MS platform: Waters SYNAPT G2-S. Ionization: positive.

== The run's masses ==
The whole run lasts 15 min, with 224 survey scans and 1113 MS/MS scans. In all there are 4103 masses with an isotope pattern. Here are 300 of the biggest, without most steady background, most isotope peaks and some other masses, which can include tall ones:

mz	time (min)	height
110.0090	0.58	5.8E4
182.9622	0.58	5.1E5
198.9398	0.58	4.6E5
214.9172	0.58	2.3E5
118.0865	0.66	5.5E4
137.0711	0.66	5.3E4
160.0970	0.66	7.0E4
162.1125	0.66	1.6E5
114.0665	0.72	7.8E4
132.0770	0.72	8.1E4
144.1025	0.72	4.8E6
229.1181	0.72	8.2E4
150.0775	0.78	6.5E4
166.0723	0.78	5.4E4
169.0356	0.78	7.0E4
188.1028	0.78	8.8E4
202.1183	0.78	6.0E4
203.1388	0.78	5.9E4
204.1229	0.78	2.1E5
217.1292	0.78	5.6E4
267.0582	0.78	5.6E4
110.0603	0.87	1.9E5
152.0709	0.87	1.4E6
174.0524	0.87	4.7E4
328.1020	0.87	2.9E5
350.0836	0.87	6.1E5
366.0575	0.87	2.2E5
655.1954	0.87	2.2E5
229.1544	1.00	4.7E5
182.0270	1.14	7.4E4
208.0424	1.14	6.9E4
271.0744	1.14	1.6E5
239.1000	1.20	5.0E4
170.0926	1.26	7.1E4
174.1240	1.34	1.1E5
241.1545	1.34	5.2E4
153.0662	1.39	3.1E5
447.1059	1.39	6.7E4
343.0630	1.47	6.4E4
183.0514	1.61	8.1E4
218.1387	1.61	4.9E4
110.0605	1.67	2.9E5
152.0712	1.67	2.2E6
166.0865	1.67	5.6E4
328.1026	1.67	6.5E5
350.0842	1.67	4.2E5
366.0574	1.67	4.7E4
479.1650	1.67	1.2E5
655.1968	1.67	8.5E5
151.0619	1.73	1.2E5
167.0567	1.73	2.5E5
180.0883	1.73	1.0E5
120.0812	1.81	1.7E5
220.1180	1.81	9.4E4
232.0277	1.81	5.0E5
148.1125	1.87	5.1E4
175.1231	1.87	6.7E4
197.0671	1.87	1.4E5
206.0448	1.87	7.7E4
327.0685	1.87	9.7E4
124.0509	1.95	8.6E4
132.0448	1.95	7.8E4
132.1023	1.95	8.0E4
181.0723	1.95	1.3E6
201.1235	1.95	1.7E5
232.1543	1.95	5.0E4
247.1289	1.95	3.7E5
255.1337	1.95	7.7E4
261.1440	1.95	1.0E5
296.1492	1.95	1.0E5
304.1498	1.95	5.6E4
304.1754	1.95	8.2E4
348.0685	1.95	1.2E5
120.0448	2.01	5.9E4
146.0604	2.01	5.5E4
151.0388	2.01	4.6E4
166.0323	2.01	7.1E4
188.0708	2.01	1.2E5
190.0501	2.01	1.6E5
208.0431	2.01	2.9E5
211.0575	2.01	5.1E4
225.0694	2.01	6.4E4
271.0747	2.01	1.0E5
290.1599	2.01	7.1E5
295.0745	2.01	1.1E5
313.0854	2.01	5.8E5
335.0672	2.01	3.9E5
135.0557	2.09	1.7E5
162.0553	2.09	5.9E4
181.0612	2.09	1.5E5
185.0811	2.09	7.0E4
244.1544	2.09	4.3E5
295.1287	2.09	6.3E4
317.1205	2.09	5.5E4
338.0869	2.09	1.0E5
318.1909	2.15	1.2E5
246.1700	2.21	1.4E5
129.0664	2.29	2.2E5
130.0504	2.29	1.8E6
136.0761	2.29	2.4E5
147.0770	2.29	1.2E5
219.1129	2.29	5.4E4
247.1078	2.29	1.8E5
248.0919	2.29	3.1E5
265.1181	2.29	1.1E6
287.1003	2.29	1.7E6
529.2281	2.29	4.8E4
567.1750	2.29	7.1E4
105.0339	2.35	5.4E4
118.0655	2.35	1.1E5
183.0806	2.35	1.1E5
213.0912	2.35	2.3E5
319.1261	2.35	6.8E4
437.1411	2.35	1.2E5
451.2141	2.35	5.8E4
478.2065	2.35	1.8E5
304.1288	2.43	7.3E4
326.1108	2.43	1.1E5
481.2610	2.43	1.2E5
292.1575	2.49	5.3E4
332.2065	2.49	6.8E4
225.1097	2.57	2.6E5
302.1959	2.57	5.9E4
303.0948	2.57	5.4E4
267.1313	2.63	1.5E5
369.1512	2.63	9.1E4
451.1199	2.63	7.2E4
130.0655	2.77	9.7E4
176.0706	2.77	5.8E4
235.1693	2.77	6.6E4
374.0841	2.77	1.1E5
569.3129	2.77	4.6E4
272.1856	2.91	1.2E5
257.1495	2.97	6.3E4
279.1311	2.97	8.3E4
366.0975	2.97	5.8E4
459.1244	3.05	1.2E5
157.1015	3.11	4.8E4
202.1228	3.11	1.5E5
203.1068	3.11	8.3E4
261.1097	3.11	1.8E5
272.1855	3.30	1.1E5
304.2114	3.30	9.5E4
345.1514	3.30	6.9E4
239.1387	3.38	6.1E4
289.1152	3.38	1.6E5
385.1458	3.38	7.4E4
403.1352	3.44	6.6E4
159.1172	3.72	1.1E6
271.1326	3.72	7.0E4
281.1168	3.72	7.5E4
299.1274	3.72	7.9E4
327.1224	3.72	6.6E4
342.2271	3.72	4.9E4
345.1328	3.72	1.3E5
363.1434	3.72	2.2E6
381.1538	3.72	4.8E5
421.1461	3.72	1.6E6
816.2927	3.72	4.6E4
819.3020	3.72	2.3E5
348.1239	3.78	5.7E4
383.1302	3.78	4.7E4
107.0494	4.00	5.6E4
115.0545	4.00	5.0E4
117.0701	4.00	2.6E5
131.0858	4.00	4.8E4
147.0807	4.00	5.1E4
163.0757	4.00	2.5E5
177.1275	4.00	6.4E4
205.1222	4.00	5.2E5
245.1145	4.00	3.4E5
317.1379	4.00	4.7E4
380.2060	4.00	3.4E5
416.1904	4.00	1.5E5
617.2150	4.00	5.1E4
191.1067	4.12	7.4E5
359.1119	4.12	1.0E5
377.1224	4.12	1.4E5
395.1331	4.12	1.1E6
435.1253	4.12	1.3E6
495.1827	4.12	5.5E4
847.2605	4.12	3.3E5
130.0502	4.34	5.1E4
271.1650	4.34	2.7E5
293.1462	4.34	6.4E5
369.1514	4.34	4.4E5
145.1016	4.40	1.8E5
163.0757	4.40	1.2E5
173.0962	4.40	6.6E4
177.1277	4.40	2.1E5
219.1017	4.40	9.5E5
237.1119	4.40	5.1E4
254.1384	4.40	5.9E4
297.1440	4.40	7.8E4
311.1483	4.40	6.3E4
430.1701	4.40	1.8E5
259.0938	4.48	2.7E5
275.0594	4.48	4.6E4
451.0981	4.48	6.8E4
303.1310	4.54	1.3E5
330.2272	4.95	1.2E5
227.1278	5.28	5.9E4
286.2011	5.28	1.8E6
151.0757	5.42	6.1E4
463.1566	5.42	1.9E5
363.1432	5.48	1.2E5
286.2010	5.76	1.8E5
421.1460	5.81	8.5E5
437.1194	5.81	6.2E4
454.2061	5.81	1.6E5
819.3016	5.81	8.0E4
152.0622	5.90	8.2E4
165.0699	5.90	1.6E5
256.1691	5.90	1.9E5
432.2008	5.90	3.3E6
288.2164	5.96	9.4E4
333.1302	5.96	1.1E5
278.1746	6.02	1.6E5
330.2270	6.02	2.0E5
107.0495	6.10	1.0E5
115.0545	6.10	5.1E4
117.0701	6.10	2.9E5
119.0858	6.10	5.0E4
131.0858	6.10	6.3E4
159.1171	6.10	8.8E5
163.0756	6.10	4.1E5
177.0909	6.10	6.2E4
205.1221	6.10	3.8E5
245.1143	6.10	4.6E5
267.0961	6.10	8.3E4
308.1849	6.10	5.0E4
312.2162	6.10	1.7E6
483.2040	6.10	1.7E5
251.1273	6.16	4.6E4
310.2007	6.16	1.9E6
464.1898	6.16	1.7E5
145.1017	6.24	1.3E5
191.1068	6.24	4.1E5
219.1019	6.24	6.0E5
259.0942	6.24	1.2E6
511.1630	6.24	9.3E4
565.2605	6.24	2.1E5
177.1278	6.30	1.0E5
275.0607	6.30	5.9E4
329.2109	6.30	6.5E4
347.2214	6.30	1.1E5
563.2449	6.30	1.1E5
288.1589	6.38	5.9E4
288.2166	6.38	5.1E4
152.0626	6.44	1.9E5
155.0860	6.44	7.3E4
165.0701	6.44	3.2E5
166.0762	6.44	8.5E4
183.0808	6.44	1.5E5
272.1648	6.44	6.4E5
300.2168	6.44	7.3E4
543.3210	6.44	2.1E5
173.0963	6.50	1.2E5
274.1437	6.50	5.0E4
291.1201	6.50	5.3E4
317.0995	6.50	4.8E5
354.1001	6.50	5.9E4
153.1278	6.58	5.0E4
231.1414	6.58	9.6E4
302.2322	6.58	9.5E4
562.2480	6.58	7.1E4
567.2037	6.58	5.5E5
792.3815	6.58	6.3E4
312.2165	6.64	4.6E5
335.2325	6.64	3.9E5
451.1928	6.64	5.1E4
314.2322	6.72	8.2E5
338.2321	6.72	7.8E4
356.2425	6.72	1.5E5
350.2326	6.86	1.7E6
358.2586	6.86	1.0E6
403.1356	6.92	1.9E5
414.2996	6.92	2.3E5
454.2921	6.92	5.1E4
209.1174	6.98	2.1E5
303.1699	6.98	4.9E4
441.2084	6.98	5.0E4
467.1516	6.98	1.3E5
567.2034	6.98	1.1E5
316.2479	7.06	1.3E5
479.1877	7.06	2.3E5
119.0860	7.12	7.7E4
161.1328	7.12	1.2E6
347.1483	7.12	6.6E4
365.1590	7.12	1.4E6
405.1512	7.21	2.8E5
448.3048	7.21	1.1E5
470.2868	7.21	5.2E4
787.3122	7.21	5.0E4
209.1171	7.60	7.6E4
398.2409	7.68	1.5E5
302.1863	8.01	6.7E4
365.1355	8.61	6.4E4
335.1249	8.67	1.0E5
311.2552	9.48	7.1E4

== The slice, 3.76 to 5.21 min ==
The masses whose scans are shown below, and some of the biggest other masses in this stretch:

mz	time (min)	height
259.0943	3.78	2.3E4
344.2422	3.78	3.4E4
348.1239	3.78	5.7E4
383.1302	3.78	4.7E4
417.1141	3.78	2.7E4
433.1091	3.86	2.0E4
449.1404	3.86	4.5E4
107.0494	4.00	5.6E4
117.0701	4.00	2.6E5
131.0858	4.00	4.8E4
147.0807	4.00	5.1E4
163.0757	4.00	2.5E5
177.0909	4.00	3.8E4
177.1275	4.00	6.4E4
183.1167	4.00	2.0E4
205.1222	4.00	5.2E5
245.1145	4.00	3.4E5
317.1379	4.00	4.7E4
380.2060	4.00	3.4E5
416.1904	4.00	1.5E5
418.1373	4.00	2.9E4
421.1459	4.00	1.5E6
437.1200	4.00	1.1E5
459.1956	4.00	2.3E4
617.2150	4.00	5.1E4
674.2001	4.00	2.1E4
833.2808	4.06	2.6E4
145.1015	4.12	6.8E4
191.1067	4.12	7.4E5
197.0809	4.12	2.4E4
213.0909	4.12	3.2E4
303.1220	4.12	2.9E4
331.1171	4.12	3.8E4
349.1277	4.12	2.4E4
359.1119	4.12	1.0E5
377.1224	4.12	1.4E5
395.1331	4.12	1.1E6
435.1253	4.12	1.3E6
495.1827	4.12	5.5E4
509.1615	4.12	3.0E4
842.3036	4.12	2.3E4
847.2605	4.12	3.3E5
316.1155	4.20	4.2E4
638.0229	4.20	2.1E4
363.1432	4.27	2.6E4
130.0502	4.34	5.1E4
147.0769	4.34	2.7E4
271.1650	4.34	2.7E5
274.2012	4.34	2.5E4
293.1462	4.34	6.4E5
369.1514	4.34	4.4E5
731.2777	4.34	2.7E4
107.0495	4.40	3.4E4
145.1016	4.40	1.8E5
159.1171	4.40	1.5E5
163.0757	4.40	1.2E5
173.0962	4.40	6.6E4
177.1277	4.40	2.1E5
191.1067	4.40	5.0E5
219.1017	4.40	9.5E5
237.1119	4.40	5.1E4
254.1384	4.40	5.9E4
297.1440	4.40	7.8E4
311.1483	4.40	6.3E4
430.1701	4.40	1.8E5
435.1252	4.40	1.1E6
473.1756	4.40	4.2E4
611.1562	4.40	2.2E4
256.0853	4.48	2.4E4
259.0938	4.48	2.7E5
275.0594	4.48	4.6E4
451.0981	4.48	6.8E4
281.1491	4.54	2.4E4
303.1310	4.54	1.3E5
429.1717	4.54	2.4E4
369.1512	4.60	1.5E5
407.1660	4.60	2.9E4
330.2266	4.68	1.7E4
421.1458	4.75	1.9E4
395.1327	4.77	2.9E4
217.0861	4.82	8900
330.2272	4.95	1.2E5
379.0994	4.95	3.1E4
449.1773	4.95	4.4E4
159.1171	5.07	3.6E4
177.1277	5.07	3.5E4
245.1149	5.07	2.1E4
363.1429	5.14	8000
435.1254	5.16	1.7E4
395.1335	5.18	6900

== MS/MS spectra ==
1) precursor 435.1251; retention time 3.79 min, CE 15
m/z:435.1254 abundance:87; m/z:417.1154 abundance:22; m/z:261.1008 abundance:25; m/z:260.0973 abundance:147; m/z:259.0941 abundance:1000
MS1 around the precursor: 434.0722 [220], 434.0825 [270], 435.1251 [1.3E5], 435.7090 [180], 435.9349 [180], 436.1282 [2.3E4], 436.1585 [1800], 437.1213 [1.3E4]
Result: Neutral losses: C6H8O6 to 259.0941. Formula candidates: C16H23N2O12+ 0.40. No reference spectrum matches.

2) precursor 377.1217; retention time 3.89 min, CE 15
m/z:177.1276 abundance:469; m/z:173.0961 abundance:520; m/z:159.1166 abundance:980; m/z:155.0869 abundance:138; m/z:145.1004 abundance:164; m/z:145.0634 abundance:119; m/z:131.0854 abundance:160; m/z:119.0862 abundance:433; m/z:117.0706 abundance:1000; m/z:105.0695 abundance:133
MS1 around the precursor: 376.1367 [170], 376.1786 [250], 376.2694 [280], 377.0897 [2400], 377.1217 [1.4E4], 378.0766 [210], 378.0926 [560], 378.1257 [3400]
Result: Ion formula probably C19H21O8+. This ion alone may not settle the call.
Peaks: 105.0695: C8H9+; 117.0706: C9H9+; 119.0862: C9H11+; 131.0854: C10H11+; 145.1004: C11H13+; 155.0869: C12H11+; 159.1166: C12H15+; 173.0961: C12H13O+; 177.1276: C12H17O+ loss of C7H4O7

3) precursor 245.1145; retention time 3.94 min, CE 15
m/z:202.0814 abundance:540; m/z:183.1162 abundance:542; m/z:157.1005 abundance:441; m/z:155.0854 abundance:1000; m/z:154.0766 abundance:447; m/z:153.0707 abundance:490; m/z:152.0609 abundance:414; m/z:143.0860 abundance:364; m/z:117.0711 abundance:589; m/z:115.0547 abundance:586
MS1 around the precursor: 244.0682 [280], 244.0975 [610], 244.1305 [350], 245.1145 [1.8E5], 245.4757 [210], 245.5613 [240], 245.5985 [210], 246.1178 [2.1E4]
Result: Ion formula probably C13H18NaO3+. This ion alone may not settle the call.
Peaks: 115.0547: C9H7+; 117.0711: C9H9+ loss of C4H9NaO3; 143.0860: C11H11+; 153.0707: C12H9+; 155.0854: C12H11+; 157.1005: C12H13+

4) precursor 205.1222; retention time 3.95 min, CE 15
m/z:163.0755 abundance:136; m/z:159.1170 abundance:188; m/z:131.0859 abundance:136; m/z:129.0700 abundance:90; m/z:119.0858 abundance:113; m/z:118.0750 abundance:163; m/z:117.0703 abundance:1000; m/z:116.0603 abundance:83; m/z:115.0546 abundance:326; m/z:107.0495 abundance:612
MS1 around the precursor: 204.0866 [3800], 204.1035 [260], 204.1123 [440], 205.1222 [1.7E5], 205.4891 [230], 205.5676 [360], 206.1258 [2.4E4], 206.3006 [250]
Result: [M+H-H2O]+ of C13H18O3; best candidate, uncertain: 2-Hydroxyibuprofen, CC(C(=O)O)c1ccc(CC(C)(C)O)cc1. Class: Phenylpropanoic acids.
Peaks: 107.0495: C7H7O+ loss of C6H10O; 115.0546: C9H7+ loss of C4H10O2; 117.0703: C9H9+ loss of C4H8O2; 119.0858: C9H11+ loss of C4H6O2; 129.0700: C10H9+ loss of C3H8O2; 131.0859: C10H11+ loss of C3H6O2; 159.1170: C12H15+ loss of CH2O2; 163.0755: C10H11O2+ loss of C3H6
Chance of each structure for C13H18O3 [M+H-H2O]+: 2-Hydroxyibuprofen, CC(C(=O)O)c1ccc(CC(C)(C)O)cc1 (0.58); none of these (0.42)

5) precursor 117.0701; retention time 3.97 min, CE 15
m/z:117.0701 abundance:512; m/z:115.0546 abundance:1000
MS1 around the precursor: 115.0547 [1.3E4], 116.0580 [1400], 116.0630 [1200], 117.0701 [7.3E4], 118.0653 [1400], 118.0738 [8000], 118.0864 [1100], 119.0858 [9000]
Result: Comes out with scan 4, whose fragments include this mass, so it may be a piece formed before the scan. Without that clue: The ion is C9H9+.

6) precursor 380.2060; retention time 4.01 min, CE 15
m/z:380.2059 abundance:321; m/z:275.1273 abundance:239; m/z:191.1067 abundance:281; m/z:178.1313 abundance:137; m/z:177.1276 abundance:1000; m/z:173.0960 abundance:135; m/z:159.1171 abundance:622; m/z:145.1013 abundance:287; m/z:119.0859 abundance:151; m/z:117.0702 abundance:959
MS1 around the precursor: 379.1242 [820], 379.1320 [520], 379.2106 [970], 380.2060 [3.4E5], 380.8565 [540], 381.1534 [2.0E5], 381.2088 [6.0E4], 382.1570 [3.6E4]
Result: Ion formula probably C20H30NO6+.
Peaks: 117.0702: C9H9+; 119.0859: C9H11+; 145.1013: C11H13+; 159.1171: C12H15+; 173.0960: C12H13O+; 177.1276: C12H17O+; 191.1067: C12H15O2+ loss of C8H15NO4; 275.1273: C16H19O4+ loss of C4H11NO2; 380.2059: precursor

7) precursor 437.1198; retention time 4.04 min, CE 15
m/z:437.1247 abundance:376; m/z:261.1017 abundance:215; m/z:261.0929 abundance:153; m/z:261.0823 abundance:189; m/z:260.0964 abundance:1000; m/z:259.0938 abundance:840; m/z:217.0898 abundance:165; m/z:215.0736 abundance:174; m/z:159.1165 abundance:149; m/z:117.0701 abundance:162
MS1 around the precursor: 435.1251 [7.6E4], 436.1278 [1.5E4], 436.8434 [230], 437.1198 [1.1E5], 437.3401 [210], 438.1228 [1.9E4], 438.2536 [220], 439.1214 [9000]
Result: Likely formula C19H26O9 ([M+K]+, ion C19H26KO9+). This ion alone may not settle the call.
Peaks: 117.0701: C9H9+; 159.1165: C12H15+; 259.0938: C10H20KO5+ loss of C9H6O4; 261.0929: C18H13O2+; 437.1247: precursor

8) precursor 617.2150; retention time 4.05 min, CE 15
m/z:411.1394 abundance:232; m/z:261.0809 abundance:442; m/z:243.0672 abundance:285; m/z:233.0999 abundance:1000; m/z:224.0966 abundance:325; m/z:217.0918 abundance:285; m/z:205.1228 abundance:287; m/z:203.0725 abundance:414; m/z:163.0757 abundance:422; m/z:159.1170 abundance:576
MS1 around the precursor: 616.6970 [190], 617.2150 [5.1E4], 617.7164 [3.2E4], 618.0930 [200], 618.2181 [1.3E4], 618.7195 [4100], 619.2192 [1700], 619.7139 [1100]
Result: Reads as multiply charged ion. This ion alone may not settle the call.

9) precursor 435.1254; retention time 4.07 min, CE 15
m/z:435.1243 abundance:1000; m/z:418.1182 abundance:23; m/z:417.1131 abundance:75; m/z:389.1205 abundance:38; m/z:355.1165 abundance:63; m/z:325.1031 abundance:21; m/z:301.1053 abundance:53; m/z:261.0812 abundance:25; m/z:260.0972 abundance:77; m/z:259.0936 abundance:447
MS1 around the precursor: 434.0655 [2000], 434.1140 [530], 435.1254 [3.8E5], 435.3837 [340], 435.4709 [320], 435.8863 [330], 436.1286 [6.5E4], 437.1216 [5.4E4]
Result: Likely formula C19H24O10 ([M+Na]+, ion C19H24NaO10+).
Peaks: 259.0936: C13H16NaO4+ loss of C6H8O6; 261.0812: C7H17O10+ loss of C12H7Na; 325.1031: C17H18NaO5+ loss of C2H6O5; 355.1165: C18H20NaO6+ loss of CH4O4; 389.1205: C18H22NaO8+ loss of CH2O2; 417.1131: C19H22NaO9+ loss of H2O; 435.1243: precursor

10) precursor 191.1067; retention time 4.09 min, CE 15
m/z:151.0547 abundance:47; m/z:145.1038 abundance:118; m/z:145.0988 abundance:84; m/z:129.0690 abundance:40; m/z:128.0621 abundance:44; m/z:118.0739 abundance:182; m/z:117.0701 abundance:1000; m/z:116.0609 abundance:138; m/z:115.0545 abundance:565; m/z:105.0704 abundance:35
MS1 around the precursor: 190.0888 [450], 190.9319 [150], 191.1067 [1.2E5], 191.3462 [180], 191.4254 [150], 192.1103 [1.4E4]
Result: The ion is C12H15O2+.
Peaks: 115.0545: C9H7+ loss of C3H8O2; 117.0701: C9H9+ loss of C3H6O2; 129.0690: C10H9+ loss of C2H6O2

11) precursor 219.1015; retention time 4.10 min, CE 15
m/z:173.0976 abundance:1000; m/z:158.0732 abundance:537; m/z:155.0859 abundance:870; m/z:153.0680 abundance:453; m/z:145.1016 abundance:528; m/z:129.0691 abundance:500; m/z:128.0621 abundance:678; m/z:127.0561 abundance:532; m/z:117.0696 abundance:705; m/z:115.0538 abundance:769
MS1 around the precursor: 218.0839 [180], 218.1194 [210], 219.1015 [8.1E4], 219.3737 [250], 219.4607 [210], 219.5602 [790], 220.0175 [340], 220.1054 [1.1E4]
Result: The ion is C13H15O3+.
Peaks: 115.0538: C9H7+ loss of C4H8O3; 117.0696: C9H9+ loss of C4H6O3; 129.0691: C10H9+ loss of C3H6O3; 145.1016: C11H13+ loss of C2H2O3; 155.0859: C12H11+ loss of CH2O2 + H2O; 173.0976: C12H13O+ loss of CH2O2

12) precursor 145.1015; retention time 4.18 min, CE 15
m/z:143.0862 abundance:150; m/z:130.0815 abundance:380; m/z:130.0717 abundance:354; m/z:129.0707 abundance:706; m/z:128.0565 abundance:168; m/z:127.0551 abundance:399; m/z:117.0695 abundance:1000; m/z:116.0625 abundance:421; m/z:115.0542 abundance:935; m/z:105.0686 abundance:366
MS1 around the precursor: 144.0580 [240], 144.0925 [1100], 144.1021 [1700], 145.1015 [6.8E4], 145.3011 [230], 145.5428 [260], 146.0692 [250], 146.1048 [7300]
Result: This mass peaks at the same time as that of scan 2, which has this ion among its fragments, so it may be a piece formed before the scan. From this scan alone: The ion is C11H13+.
Peaks: 105.0686: C8H9+ loss of C3H4; 115.0542: C9H7+ loss of C2H6; 117.0695: C9H9+ loss of C2H4; 129.0707: C10H9+ loss of CH4

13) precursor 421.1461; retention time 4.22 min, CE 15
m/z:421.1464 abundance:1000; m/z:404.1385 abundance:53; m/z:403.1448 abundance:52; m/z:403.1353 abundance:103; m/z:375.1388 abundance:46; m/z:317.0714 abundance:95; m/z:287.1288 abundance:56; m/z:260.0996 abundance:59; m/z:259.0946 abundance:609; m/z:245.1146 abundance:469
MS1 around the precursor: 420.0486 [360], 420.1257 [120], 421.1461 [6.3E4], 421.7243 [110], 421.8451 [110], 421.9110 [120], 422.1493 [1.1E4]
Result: Likely formula C19H26O9 ([M+Na]+, ion C19H26NaO9+). A better scan would help confirm this.
Peaks: 245.1146: C13H18NaO3+ loss of C6H8O6; 259.0946: C13H16NaO4+ loss of C6H10O5; 287.1288: C17H19O4+; 375.1388: C18H24NaO7+ loss of CH2O2; 403.1353: C19H24NaO8+ loss of H2O; 421.1464: precursor

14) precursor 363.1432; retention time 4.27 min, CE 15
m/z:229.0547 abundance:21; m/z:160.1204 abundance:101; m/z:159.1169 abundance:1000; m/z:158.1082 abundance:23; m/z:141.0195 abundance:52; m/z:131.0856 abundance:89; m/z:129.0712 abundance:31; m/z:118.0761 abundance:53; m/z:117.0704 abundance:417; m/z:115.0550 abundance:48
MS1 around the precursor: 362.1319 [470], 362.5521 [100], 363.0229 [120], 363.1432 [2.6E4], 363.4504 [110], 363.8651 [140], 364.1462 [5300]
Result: The ion is C19H23O7+.
Peaks: 115.0550: C9H7+; 117.0704: C9H9+; 131.0856: C10H11+; 141.0195: C6H5O4+; 159.1169: C12H15+

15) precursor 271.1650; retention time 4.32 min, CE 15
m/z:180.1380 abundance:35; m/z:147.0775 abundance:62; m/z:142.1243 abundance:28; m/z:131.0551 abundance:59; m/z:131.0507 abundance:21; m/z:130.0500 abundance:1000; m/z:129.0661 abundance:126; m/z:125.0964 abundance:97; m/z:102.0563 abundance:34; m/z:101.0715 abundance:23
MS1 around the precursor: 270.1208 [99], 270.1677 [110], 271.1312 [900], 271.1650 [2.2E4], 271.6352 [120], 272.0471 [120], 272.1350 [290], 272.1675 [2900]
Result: Likely formula C13H22N2O4 ([M+H]+, ion C13H23N2O4+). Class: Carboxylic acids and derivatives.
Peaks: 125.0964: C8H13O+ loss of C5H10N2O3; 129.0661: C5H9N2O2+ loss of C8H14O2; 130.0500: C5H8NO3+ loss of C8H15NO; 147.0775: C5H11N2O3+ loss of C8H12O

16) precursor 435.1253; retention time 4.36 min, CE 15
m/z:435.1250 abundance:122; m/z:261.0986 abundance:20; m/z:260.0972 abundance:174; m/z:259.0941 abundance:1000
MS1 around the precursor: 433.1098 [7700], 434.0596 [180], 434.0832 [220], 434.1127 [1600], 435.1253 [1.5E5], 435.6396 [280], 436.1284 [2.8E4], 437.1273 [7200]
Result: Ion formula probably C19H24NaO10+. A better scan would help confirm this.
Peaks: 259.0941: C13H16NaO4+ loss of C6H8O6; 435.1250: precursor

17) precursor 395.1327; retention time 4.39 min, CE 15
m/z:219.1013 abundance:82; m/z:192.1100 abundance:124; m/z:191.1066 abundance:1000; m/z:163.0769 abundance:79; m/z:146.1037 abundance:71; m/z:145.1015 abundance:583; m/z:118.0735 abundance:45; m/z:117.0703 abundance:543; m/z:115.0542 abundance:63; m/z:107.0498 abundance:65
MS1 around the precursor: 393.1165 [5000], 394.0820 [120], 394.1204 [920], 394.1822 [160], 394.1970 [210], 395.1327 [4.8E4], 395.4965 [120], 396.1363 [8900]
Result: Likely formula C19H22O9 ([M+H]+, ion C19H23O9+).
Peaks: 107.0498: C7H7O+; 115.0542: C9H7+; 117.0703: C9H9+; 145.1015: C11H13+; 163.0769: C10H11O2+; 191.1066: C12H15O2+; 219.1013: C13H15O3+ loss of C6H8O6

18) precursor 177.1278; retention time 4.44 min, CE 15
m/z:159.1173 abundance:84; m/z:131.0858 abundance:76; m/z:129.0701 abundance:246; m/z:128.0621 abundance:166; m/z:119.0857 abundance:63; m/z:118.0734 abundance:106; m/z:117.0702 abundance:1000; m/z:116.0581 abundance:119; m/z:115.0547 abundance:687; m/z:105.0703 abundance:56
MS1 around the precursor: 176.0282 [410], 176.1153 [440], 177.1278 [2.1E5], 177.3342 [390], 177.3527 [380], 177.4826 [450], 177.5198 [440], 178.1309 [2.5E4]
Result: The ion is C12H17O+.
Peaks: 105.0703: C8H9+ loss of C4H8O; 115.0547: C9H7+; 117.0702: C9H9+ loss of C3H8O; 119.0857: C9H11+ loss of C3H6O; 129.0701: C10H9+; 131.0858: C10H11+ loss of C2H6O; 159.1173: C12H15+ loss of H2O

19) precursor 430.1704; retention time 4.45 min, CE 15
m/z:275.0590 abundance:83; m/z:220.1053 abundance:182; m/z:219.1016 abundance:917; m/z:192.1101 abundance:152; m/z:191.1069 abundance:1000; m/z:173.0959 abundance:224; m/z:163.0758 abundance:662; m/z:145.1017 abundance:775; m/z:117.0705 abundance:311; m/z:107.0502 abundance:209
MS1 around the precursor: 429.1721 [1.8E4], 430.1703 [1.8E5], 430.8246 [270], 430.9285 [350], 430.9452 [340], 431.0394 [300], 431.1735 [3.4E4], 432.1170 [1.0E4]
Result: Comes out with scan 16, and together they fit one molecule, C19H24O10, as [M+Na]+ there and [M+NH4]+ here. That would make the ion C19H28NO10+.
Peaks: 107.0502: C7H7O+; 117.0705: C9H9+; 145.1017: C11H13+; 163.0758: C10H11O2+; 173.0959: C12H13O+; 191.1069: C12H15O2+; 219.1016: C13H15O3+

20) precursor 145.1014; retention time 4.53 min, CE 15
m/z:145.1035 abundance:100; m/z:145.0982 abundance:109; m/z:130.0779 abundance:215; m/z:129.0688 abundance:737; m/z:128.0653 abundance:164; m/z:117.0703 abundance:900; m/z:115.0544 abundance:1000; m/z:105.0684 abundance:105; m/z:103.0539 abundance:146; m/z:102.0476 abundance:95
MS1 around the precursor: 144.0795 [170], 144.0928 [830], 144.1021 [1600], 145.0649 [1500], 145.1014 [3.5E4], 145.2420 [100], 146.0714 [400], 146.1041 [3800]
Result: Appears at about the same time as scan 19, whose fragments include this mass, so it may be a piece broken off in the ion source. Going by this scan only: The ion is C11H13+.
Peaks: 103.0539: C8H7+ loss of C3H6; 115.0544: C9H7+ loss of C2H6; 117.0703: C9H9+ loss of C2H4; 129.0688: C10H9+ loss of CH4

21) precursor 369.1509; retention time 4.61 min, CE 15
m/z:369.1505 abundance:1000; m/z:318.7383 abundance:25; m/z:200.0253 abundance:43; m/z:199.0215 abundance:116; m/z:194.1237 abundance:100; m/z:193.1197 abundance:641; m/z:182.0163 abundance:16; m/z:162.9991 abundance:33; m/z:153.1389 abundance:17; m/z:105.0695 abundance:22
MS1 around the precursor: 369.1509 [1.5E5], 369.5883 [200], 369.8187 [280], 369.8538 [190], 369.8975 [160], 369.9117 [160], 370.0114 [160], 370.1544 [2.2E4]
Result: Likely formula C16H26O8 ([M+Na]+, ion C16H26NaO8+).
Peaks: 162.9991: C6H4NaO4+; 193.1197: C10H18NaO2+ loss of C6H8O6; 199.0215: C6H8NaO6+ loss of C10H18O2; 369.1505: precursor

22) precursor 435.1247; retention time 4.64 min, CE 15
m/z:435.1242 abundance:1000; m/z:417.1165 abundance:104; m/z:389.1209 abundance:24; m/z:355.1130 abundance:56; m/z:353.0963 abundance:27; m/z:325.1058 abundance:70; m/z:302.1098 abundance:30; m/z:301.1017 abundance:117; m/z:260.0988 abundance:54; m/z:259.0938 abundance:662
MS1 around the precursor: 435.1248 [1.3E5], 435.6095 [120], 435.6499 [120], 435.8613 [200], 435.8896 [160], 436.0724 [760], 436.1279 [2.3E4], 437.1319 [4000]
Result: Comes out with scan 19, and together they fit one molecule, C19H24O10, as [M+NH4]+ there and [M+Na]+ here. The ion is then C19H24NaO10+.
Peaks: 259.0938: C13H16NaO4+ loss of C6H8O6; 325.1058: C17H18NaO5+ loss of C2H6O5; 355.1130: C18H20NaO6+ loss of CH4O4; 417.1165: C19H22NaO9+ loss of H2O; 435.1242: precursor

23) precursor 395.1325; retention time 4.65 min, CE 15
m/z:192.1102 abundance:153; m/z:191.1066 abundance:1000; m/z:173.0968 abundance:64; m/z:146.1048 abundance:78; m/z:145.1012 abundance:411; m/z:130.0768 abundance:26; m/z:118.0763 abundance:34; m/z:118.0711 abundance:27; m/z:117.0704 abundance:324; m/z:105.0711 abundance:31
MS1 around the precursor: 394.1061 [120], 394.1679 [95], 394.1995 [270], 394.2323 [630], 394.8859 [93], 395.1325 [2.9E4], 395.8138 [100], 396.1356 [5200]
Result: Likely formula C19H22O9 ([M+H]+, ion C19H23O9+).
Peaks: 117.0704: C9H9+; 145.1012: C11H13+; 173.0968: C12H13O+; 191.1066: C12H15O2+

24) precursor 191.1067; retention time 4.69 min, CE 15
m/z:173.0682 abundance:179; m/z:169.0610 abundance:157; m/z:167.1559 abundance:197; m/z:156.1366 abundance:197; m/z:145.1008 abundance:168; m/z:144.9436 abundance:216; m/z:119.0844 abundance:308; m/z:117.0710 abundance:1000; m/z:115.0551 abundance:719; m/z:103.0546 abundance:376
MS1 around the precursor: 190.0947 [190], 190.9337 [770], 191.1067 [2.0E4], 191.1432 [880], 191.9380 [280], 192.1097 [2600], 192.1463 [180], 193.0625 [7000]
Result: The ion is C12H15O2+.
Peaks: 103.0546: C8H7+ loss of C4H8O2; 115.0551: C9H7+ loss of C3H8O2; 117.0710: C9H9+ loss of C3H6O2; 119.0844: C9H11+ loss of C3H4O2; 145.1008: C11H13+ loss of CH2O2

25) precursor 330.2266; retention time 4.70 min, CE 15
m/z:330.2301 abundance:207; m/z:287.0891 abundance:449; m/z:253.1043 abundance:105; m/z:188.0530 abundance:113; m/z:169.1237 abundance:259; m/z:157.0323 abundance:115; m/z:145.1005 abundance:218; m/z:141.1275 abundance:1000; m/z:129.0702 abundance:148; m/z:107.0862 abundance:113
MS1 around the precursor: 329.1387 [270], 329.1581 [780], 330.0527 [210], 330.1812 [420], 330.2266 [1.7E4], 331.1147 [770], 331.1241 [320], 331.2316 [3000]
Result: Ion formula probably C17H32NO5+.
Peaks: 107.0862: C8H11+; 129.0702: C10H9+; 141.1275: C9H17O+ loss of C8H15NO4; 145.1005: C11H13+; 169.1237: C10H17O2+ loss of C7H15NO3; 330.2301: precursor

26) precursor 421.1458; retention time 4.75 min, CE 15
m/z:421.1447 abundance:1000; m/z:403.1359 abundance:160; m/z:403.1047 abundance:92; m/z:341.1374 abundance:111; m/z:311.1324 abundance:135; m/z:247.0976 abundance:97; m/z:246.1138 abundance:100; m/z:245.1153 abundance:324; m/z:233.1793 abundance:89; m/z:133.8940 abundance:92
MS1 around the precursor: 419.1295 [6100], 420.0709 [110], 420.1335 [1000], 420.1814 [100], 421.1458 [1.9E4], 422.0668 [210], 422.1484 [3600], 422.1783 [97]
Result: Ion formula probably C19H26NaO9+. A better scan would help confirm this.

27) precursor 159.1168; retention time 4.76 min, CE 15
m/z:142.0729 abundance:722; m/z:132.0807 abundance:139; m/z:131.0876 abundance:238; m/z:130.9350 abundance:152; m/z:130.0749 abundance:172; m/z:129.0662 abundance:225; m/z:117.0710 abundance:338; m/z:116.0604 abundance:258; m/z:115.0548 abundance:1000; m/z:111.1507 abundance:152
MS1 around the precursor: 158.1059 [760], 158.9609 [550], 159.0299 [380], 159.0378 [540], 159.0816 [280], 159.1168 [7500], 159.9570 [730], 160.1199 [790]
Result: Ion formula probably C12H15+. A better scan would help confirm this. Some main peaks are unassigned, so the spectrum may be mixed.

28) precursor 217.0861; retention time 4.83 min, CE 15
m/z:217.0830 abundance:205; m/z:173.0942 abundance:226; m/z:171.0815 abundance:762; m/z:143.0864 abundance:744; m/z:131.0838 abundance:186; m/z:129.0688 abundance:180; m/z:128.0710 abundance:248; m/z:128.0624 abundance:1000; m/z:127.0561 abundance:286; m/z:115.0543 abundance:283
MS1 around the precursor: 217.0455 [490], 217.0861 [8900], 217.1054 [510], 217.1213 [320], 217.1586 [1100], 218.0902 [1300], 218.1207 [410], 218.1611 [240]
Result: The ion is C13H13O3+.
Peaks: 115.0543: C9H7+ loss of C4H6O3; 129.0688: C10H9+ loss of C3H4O3; 143.0864: C11H11+ loss of C2H2O3; 171.0815: C12H11O+ loss of CH2O2

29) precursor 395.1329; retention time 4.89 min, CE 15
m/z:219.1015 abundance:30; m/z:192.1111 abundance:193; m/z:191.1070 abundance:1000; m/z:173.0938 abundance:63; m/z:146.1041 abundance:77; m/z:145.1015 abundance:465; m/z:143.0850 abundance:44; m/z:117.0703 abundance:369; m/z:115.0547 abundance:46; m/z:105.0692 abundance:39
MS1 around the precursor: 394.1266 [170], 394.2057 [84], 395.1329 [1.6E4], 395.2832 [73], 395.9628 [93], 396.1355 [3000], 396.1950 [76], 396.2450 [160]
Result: Likely formula C19H22O9 ([M+H]+, ion C19H23O9+).
Peaks: 115.0547: C9H7+; 117.0703: C9H9+; 143.0850: C11H11+; 145.1015: C11H13+; 191.1070: C12H15O2+

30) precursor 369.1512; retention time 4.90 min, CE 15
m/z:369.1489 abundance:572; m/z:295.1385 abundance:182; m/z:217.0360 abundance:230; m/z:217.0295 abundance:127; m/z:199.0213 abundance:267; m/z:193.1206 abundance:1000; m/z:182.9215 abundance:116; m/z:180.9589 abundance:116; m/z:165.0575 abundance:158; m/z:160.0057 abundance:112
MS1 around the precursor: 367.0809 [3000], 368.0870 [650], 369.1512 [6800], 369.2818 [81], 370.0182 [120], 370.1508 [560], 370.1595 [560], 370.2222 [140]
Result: Ion formula probably C16H26NaO8+. A better scan would help confirm this.
Peaks: 193.1206: C10H18NaO2+ loss of C6H8O6; 199.0213: C6H8NaO6+ loss of C10H18O2; 217.0360: C8H9O7+ loss of C8H17NaO; 295.1385: C12H23O8+ loss of C4H3Na; 369.1489: precursor

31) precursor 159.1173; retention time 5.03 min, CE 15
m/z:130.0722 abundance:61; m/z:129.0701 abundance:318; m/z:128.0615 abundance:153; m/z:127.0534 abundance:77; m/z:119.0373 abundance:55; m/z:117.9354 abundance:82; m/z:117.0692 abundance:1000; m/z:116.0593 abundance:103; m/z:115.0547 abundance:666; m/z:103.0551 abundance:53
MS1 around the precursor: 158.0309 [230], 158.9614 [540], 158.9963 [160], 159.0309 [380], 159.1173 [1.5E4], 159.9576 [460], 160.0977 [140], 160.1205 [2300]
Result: The ion is C12H15+.
Peaks: 103.0551: C8H7+ loss of C4H8; 115.0547: C9H7+ loss of C3H8; 117.0692: C9H9+ loss of C3H6; 129.0701: C10H9+ loss of C2H6

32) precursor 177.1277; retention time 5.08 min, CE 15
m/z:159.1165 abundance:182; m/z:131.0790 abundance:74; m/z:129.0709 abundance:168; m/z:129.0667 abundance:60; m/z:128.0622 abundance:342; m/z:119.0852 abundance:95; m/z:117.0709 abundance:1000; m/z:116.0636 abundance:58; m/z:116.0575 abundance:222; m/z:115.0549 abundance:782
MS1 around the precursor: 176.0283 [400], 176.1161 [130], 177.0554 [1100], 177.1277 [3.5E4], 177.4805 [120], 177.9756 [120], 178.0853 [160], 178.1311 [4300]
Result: The ion is C12H17O+.
Peaks: 115.0549: C9H7+; 117.0709: C9H9+ loss of C3H8O; 119.0852: C9H11+ loss of C3H6O; 129.0709: C10H9+; 159.1165: C12H15+ loss of H2O

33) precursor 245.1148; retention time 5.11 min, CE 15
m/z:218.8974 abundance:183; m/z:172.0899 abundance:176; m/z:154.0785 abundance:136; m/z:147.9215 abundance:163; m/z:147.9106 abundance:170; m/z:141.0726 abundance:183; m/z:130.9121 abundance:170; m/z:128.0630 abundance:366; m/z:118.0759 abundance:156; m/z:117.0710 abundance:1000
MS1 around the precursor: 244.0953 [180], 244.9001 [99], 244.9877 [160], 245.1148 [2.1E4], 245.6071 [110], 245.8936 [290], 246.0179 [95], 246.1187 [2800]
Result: The ion is C13H18NaO3+. This ion alone may not settle the call.
Peaks: 117.0710: C9H9+ loss of C4H9NaO3

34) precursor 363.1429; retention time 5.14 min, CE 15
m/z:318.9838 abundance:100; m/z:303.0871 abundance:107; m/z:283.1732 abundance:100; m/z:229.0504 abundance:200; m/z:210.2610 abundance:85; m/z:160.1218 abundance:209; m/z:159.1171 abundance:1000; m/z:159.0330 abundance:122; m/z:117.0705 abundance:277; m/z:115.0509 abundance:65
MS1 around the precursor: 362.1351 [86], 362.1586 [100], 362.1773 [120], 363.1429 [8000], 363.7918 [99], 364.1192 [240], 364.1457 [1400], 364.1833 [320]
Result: The ion is C19H23O7+. A better scan would help confirm this.
Peaks: 117.0705: C9H9+; 159.1171: C12H15+; 229.0504: C13H9O4+ loss of C6H14O3; 303.0871: C16H15O6+ loss of C3H8O

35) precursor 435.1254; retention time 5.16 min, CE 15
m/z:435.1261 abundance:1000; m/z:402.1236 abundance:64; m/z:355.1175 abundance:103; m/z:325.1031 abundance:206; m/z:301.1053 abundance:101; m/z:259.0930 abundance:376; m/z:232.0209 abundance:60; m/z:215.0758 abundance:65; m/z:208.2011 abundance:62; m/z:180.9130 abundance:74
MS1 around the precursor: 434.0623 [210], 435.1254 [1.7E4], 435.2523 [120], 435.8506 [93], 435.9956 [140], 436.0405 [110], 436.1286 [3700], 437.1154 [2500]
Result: Ion formula probably C19H24NaO10+.
Peaks: 215.0758: C6H15O8+; 259.0930: C13H16NaO4+ loss of C6H8O6; 325.1031: C17H18NaO5+ loss of C2H6O5; 355.1175: C18H20NaO6+ loss of CH4O4; 435.1261: precursor

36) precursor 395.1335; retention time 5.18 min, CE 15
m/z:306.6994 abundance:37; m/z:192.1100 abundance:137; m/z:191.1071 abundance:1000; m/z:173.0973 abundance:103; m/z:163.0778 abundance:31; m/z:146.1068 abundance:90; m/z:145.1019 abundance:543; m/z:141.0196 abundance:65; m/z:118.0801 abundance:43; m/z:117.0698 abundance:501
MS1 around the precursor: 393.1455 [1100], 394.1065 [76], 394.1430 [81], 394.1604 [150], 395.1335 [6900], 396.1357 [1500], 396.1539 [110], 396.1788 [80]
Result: Likely formula C19H22O9 ([M+H]+, ion C19H23O9+).
Peaks: 117.0698: C9H9+; 141.0196: C6H5O4+; 145.1019: C11H13+; 173.0973: C12H13O+; 191.1071: C12H15O2+

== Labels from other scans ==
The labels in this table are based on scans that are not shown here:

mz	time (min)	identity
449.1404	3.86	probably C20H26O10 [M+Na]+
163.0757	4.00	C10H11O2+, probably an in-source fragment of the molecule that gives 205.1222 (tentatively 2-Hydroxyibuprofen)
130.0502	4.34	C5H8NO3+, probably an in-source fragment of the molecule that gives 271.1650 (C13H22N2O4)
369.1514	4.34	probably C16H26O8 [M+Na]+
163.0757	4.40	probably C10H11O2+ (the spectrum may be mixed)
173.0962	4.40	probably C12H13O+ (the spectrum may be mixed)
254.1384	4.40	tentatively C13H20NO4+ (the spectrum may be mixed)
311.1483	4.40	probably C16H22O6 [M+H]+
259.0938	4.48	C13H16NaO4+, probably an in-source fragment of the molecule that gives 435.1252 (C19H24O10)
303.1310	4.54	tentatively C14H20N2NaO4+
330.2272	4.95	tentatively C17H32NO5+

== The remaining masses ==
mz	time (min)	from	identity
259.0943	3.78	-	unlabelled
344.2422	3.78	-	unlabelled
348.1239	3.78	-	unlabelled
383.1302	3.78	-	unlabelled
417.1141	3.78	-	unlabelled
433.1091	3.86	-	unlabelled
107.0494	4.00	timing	probably an in-source fragment of the molecule that gives 205.1222 (tentatively 2-Hydroxyibuprofen)
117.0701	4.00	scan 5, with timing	C9H9+, probably an in-source fragment of the molecule that gives 205.1222 (tentatively 2-Hydroxyibuprofen)
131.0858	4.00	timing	probably an in-source fragment of the molecule that gives 205.1222 (tentatively 2-Hydroxyibuprofen)
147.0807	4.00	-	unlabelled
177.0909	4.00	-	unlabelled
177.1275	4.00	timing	probably an in-source fragment of the molecule that gives 380.2060 (tentatively C20H30NO6+)
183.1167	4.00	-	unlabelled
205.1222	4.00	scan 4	tentatively 2-Hydroxyibuprofen, C13H18O3 [M+H-H2O]+
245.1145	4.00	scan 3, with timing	probably [M+Na]+ of the molecule that gives 205.1222 (tentatively 2-Hydroxyibuprofen)
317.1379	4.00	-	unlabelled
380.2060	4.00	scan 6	tentatively C20H30NO6+
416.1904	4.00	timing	probably [M+NH4]+ of the molecule that gives 421.1459 (C19H26O9)
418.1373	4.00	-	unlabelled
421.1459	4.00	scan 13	probably C19H26O9 [M+Na]+
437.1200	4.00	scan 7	probably C19H26O9 [M+K]+
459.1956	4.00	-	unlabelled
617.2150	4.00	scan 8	probably a multiply charged ion
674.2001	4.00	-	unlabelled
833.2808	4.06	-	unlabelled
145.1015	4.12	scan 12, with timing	C11H13+, probably an in-source fragment of the molecule that gives 395.1331 (C19H22O9)
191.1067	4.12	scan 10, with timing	C12H15O2+, probably an in-source fragment of the molecule that gives 395.1331 (C19H22O9)
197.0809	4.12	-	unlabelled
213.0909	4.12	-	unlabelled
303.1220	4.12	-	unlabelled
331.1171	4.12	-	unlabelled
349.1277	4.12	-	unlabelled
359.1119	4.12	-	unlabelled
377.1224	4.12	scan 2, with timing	probably [M+H-H2O]+ of the molecule that gives 395.1331 (C19H22O9)
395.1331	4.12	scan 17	probably C19H22O9 [M+H]+
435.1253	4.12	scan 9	probably C19H24O10 [M+Na]+
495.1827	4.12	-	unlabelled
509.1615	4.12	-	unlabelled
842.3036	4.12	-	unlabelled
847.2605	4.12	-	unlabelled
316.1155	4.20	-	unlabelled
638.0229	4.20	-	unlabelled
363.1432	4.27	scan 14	C19H23O7+
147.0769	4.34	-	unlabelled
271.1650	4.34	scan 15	probably C13H22N2O4 [M+H]+
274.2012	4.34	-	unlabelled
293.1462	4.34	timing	probably [M+Na]+ of the molecule that gives 271.1650 (C13H22N2O4)
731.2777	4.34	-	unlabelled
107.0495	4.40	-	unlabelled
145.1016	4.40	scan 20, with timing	C11H13+, probably an in-source fragment of the molecule that gives 191.1067 (C12H15O2+)
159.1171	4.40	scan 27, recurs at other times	tentatively C12H15+ (the spectrum may be mixed) (perhaps background, or a peak's tail)
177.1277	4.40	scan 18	C12H17O+
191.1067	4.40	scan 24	C12H15O2+
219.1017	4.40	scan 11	C13H15O3+
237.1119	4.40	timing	probably [M+H]+ of the molecule that gives 254.1384 (tentatively C13H16O4)
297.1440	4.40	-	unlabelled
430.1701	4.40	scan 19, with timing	probably [M+NH4]+ of the molecule that gives 435.1252 (C19H24O10)
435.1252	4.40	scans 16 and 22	probably C19H24O10 [M+Na]+
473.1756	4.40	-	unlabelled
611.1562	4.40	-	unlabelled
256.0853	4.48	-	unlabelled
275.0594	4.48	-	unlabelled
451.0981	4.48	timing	probably [M+K]+ of the molecule that gives 435.1252 (C19H24O10)
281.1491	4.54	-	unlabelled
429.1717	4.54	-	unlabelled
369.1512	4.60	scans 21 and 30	probably C16H26O8 [M+Na]+
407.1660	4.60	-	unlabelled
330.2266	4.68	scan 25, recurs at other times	tentatively C17H32NO5+ (perhaps background, or a peak's tail)
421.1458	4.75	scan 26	tentatively C19H26NaO9+
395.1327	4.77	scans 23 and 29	probably C19H22O9 [M+H]+
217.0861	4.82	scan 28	C13H13O3+
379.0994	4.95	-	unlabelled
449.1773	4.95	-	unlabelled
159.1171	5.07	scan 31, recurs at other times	C12H15+ (perhaps background, or a peak's tail)
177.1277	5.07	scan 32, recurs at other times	C12H17O+ (perhaps background, or a peak's tail)
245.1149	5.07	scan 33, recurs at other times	probably C13H18NaO3+ (perhaps background, or a peak's tail)
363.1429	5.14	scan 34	probably C19H23O7+
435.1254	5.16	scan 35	tentatively C19H24NaO10+
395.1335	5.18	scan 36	probably C19H22O9 [M+H]+

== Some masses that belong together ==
- At 4.00 min, 6 masses probably come from one molecule, tentatively 2-Hydroxyibuprofen (C13H18O3): 205.1222 [M+H-H2O]+, 245.1145 [M+Na]+, 107.0494 fragment, 117.0701 fragment, 131.0858 fragment and 163.0757 fragment.
- At 4.00 min, 2 masses probably come from one molecule, C19H26O9: 421.1459 [M+Na]+ and 416.1904 [M+NH4]+.
- At 4.12 min, 4 masses probably come from one molecule, C19H22O9: 395.1331 [M+H]+, 377.1224 [M+H-H2O]+, 145.1015 fragment and 191.1067 fragment.
- At 4.34 min, 3 masses probably come from one molecule, C13H22N2O4: 271.1650 [M+H]+, 293.1462 [M+Na]+ and 130.0502 fragment.
- At 4.40 min, 4 masses probably come from one molecule, C19H24O10: 435.1252 [M+Na]+, 430.1701 [M+NH4]+, 451.0981 [M+K]+ and 259.0938 fragment.
- At 4.40 min, 2 masses probably come from one molecule, C13H16O4: 254.1384 [M+NH4]+ and 237.1119 [M+H]+.